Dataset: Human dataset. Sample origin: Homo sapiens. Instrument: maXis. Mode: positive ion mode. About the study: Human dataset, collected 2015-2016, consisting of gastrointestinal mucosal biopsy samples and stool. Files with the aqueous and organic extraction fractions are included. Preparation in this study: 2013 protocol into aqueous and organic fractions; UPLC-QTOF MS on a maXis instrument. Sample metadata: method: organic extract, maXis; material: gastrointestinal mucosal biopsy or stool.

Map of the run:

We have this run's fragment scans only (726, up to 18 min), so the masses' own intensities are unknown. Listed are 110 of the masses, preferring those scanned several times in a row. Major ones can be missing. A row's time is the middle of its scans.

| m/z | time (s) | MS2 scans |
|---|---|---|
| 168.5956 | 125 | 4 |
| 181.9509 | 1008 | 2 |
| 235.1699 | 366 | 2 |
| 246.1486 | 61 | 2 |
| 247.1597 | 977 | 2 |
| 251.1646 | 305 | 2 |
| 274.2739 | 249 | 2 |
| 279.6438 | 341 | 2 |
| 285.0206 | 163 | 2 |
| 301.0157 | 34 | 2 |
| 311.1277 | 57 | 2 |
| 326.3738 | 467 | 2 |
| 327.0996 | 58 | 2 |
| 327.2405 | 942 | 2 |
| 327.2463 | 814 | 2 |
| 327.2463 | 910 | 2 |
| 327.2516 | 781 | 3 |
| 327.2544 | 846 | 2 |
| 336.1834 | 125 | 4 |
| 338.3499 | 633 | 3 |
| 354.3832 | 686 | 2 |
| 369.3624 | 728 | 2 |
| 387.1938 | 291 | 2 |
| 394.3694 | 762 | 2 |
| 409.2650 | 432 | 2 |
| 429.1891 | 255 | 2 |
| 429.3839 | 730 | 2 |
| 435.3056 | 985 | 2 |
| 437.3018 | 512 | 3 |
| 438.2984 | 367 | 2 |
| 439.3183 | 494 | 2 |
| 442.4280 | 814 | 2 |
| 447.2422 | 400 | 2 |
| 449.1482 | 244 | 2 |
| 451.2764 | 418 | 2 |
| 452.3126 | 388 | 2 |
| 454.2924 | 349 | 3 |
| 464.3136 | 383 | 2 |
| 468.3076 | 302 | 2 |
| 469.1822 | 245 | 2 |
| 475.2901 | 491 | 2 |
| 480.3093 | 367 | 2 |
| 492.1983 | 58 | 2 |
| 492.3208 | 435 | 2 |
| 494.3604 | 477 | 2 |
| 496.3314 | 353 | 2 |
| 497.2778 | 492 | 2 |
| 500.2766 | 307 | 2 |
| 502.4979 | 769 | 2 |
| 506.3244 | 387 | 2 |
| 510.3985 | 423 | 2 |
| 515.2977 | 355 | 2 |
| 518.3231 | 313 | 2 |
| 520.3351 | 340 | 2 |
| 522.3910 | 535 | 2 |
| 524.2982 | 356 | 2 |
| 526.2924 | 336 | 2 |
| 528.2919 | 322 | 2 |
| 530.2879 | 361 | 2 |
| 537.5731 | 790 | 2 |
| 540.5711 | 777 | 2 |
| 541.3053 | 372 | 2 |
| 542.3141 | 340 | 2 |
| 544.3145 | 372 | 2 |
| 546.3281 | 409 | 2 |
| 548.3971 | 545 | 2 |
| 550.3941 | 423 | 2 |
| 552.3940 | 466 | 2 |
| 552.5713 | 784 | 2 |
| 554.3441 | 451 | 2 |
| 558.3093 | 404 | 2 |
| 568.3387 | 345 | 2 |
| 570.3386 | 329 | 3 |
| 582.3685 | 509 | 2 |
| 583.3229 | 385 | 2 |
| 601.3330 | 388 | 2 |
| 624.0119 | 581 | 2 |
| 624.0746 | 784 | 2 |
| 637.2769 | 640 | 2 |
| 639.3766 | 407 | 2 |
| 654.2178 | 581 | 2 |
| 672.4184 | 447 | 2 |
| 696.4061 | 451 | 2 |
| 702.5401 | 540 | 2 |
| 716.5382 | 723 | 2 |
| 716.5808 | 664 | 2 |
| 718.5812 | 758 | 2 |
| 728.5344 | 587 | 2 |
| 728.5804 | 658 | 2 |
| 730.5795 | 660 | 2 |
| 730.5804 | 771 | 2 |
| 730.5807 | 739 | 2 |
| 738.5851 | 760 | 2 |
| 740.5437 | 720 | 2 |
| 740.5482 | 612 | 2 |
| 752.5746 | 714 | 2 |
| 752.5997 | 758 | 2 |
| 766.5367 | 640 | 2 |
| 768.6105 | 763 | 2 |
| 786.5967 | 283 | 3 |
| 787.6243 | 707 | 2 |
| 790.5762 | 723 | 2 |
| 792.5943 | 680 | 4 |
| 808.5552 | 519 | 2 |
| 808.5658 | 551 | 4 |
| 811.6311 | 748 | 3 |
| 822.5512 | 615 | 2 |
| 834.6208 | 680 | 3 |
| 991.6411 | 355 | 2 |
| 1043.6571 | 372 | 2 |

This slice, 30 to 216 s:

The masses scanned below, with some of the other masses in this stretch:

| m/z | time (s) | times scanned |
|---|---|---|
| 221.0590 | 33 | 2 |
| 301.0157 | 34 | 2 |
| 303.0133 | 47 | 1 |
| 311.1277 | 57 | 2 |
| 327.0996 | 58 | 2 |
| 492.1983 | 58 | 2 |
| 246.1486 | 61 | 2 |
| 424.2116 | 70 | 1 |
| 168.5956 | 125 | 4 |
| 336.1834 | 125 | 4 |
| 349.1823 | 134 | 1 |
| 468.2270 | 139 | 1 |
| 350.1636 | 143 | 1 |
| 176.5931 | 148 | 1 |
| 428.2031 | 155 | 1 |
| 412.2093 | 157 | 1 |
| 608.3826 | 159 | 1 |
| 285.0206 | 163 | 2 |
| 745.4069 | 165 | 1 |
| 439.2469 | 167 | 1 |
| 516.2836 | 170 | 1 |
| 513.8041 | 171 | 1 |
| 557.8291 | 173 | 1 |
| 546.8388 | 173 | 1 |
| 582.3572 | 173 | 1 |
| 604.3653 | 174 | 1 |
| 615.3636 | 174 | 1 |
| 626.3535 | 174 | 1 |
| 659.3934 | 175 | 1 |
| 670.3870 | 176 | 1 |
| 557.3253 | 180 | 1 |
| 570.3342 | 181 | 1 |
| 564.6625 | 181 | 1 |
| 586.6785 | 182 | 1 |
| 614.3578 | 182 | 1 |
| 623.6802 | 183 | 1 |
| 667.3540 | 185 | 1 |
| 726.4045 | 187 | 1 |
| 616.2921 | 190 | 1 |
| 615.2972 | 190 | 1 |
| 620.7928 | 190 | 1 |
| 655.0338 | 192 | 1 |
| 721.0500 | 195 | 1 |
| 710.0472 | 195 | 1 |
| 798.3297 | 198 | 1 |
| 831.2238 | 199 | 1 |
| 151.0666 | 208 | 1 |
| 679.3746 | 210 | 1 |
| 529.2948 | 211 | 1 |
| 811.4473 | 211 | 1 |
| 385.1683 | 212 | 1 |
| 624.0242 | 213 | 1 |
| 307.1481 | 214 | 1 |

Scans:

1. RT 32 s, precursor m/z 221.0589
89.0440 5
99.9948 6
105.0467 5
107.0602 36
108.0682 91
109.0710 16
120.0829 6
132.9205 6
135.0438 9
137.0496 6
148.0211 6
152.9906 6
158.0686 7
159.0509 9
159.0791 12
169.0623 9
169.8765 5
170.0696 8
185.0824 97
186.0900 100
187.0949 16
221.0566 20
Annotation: C10H10ClN4+; most likely C10H9ClN4 as [M+H]+. No structure assigned. (p = 0.77).
Assigned peaks: 99.9948 = C4H3ClN+ loss of C6H7N3 | 107.0602 = C6H7N2+ loss of C4H3ClN2 | 170.0696 = C10H8N3+ loss of H2ClN | 185.0824 = C10H9N4+ loss of HCl | 221.0566 = C10H10ClN4+ precursor
Possible structures for C10H9ClN4 [M+H]+ (probability): 4-N-(6-chloropyridazin-3-yl)benzene-1,4-diamine, Nc1ccc(Nc2ccc(Cl)nn2)cc1: 0.22 | other: 0.78

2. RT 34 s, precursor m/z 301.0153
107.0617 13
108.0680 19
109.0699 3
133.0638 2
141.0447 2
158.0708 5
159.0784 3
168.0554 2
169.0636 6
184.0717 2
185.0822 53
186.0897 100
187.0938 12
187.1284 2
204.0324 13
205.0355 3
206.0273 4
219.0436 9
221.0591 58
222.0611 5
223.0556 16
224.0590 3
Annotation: Mass differences fit SO3 to 221.0591. Tentative formulas, best first: C10H10ClN4O3S+ 0.09.

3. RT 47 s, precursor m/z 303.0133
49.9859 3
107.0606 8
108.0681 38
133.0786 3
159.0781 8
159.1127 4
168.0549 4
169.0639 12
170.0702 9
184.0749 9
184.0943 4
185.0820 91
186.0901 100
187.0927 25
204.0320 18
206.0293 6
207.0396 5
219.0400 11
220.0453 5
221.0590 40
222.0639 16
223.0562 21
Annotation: Mass differences fit SO3 to 223.0562. Tentative formulas, best first: C10H12ClN4OS2+ 0.13; C12H13Cl2N2OS+ 0.09.

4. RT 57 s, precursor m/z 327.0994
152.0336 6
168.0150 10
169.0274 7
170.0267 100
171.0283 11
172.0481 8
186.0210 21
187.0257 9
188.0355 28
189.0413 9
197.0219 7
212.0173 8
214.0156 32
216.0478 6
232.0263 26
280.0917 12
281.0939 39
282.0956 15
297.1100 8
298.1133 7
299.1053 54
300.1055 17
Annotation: Mass differences fit CO to 299.1053, CH2O2 to 281.0939.

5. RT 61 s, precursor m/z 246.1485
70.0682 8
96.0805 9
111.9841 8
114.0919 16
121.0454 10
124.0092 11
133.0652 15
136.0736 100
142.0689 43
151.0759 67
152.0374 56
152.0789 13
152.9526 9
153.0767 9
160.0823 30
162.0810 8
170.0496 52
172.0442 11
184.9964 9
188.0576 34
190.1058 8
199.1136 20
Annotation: By mass alone: 114.0919 C6H12NO+, 96.0805 C6H10N+.

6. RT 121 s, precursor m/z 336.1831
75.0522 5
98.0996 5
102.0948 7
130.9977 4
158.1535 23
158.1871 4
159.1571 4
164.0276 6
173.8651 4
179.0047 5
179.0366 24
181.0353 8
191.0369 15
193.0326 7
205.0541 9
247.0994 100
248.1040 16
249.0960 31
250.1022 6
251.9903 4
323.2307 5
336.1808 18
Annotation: Tentatively Hydroxychloroquine, CCN(CCO)CCCC(C)Nc1ccnc2cc(Cl)ccc12 (C18H26ClN3O, [M+H]+). (p = 0.53). Class: Quinolines and derivatives. This scan alone may not settle the call.
Assigned peaks: 158.1535 = C9H20NO+ loss of C9H7ClN2 | 179.0366 = C9H8ClN2+ loss of C9H19NO | 191.0369 = C10H8ClN2+ loss of C8H19NO | 247.0994 = C14H16ClN2+ loss of C4H11NO | 336.1808 = C18H27ClN3O+ precursor
Possible structures for C18H26ClN3O [M+H]+ (probability): Hydroxychloroquine, CCN(CCO)CCCC(C)Nc1ccnc2cc(Cl)ccc12: 0.53 | CCN(CCO)CCCC(C)Nc1ccnc2ccc(Cl)cc12: 0.04 | other: 0.43

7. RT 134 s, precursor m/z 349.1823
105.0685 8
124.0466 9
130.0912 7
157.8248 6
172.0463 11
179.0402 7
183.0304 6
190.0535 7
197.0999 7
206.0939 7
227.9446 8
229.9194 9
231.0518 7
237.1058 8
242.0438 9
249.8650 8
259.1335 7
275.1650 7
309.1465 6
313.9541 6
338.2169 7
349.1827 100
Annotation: Best ion formula, uncertain: C14H30NaO8+. Another ion of the same compound would help confirm this.

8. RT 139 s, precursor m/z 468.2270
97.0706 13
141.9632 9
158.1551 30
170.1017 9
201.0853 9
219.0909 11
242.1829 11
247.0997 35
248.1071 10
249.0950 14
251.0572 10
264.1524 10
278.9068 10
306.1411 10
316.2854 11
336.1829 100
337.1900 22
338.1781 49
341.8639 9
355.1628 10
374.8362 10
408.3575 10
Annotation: Mass differences fit C5H8O4 to 336.1829. By mass alone: 170.1017 C6H12N5O+.

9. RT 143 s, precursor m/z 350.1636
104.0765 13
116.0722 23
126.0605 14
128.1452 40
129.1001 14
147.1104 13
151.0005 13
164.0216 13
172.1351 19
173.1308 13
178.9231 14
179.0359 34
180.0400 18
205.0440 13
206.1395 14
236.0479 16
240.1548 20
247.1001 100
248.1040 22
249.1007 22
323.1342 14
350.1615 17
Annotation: Best ion formula, uncertain: C18H25ClN3O2+. Some main peaks are unassigned, so the spectrum may be mixed.

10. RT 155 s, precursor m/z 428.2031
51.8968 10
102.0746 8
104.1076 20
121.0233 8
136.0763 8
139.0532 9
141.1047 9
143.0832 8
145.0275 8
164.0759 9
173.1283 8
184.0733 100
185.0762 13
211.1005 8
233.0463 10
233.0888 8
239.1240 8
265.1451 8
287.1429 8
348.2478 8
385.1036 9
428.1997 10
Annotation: By mass alone: 136.0763 C8H10NO+, 104.1076 C5H14NO+. Often a marker: 104.1076 (choline); isomers are possible.

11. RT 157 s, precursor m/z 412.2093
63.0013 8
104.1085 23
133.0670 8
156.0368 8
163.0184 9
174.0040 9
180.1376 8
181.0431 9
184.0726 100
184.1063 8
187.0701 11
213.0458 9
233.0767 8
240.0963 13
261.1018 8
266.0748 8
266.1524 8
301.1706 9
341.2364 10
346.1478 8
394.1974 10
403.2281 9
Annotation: Mass differences fit H2O to 394.1974.

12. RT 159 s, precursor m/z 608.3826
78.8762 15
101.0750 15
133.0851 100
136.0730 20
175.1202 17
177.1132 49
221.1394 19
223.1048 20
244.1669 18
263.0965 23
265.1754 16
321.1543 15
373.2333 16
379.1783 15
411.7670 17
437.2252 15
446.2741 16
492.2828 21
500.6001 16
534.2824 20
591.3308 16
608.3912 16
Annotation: Best ion formula, uncertain: C26H58NO14+.

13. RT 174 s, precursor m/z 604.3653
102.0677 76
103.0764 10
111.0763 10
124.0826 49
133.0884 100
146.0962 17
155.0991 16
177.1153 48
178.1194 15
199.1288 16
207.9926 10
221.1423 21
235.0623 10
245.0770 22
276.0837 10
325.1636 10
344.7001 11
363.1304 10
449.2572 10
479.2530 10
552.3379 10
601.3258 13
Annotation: By mass alone: 146.0962 C10H12N+, 103.0764 C5H11O2+.

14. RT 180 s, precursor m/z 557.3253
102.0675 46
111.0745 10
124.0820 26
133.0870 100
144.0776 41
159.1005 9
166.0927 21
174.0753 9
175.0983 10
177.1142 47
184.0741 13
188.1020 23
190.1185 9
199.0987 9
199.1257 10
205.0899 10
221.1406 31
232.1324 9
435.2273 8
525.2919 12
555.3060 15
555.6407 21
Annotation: Unassigned.

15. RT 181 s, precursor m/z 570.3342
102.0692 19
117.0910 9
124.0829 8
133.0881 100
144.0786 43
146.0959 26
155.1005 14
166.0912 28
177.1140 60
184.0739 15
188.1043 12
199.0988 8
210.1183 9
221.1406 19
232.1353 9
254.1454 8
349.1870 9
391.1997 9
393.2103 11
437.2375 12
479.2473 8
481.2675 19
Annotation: A weak lead: LPC 18:1;O3, C26H52NO10P, [M+H]+. This scan alone may not settle the call. (p = 0.61).
Assigned peaks: 117.0910 = C6H13O2+ | 146.0959 = C10H12N+ | 481.2675 = C26H42O6P+

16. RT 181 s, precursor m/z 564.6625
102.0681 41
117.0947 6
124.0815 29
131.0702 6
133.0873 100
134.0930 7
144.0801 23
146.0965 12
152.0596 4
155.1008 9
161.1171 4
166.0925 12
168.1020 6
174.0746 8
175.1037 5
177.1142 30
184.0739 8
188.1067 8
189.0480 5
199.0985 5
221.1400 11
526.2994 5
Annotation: By mass alone: 146.0965 C10H12N+, 144.0801 C10H10N+.

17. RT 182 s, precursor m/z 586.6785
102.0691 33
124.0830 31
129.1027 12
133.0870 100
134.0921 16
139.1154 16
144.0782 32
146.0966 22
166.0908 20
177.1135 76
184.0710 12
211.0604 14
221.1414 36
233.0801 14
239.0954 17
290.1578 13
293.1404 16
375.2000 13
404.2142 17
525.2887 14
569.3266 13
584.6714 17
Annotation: By mass alone: 146.0966 C10H12N+, 129.1027 C6H13N2O+.

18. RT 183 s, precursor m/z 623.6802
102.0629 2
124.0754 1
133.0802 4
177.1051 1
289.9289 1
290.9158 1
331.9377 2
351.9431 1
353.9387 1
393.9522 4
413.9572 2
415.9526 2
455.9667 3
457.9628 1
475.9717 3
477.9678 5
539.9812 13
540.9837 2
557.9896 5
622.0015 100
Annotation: Likely inorganic or metal-containing ion. (p = 0.80)

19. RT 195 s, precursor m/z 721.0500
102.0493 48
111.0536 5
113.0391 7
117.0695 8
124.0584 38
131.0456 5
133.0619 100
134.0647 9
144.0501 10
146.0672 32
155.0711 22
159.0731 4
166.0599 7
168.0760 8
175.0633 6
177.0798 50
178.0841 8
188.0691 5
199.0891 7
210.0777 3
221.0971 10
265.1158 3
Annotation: By mass alone: 117.0695 C9H9+, 113.0391 C9H5+.

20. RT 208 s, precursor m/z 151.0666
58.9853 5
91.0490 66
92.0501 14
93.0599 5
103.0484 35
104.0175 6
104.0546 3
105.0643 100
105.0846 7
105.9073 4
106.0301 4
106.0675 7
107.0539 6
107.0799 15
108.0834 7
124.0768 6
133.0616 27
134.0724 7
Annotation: Unassigned.

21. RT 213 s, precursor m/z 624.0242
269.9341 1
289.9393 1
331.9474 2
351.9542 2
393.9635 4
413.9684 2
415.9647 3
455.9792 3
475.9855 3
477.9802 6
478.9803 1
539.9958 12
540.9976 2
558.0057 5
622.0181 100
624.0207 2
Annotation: Likely inorganic or metal-containing ion. This scan alone may not settle the call. (p = 0.76)

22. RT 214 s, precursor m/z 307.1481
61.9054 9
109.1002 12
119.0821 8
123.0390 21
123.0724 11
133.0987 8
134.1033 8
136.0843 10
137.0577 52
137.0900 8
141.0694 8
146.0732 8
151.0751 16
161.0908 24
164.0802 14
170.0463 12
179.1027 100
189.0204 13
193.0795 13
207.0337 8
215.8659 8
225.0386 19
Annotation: Best ion formula, uncertain: C15H24NaO5+. This scan alone may not settle the call. (p = 0.67).
Assigned peaks: 109.1002 = C8H13+ loss of C7H11NaO5 | 137.0577 = C6H10NaO2+ loss of C9H14O3 | 141.0694 = C11H9+ | 151.0751 = C9H11O2+ loss of C6H13NaO3 | 179.1027 = C9H16NaO2+ loss of C6H8O3

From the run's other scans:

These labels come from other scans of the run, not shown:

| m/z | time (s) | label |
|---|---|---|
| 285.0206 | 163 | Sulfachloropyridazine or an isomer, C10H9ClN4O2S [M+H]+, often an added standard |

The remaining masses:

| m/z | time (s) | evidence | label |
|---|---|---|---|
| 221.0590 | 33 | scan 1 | probably C10H9ClN4 [M+H]+ |
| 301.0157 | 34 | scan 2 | unassigned |
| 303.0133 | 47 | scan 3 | unassigned |
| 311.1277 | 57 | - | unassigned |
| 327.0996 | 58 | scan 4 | unassigned |
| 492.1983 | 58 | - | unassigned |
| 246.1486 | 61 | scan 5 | unassigned |
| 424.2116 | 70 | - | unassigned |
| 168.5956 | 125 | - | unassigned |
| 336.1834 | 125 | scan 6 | tentatively Hydroxychloroquine, C18H26ClN3O [M+H]+ |
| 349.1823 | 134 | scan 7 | tentatively C14H30NaO8+ |
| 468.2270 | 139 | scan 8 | unassigned |
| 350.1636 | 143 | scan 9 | tentatively C18H25ClN3O2+ (the spectrum may be mixed) |
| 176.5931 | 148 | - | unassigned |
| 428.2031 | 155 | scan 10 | unassigned |
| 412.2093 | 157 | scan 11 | unassigned |
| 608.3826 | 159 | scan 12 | tentatively C26H58NO14+ |
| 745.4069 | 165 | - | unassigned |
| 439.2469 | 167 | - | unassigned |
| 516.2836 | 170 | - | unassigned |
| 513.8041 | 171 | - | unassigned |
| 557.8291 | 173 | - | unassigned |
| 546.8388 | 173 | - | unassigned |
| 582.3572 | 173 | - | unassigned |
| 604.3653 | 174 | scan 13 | unassigned |
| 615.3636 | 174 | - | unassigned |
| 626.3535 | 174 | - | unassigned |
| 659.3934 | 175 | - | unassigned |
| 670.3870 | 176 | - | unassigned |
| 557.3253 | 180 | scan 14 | unassigned |
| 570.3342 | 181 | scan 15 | tentatively LPC 18:1;O3, C26H52NO10P [M+H]+ |
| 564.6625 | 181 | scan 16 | unassigned |
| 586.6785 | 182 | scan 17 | unassigned |
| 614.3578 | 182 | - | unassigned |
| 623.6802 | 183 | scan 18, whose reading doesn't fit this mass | unassigned |
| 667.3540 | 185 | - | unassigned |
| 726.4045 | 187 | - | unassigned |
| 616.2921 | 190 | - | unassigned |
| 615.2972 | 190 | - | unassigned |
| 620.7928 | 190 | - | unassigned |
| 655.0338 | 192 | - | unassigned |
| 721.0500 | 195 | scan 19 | unassigned |
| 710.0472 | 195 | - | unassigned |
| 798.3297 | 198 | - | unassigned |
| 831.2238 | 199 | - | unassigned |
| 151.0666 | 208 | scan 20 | unassigned |
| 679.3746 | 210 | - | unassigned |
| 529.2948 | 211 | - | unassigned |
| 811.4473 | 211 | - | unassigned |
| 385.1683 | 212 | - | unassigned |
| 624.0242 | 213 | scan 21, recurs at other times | probably an inorganic or metal-containing ion (perhaps background, or a peak's tail) |
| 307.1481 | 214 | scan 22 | tentatively C15H24NaO5+ |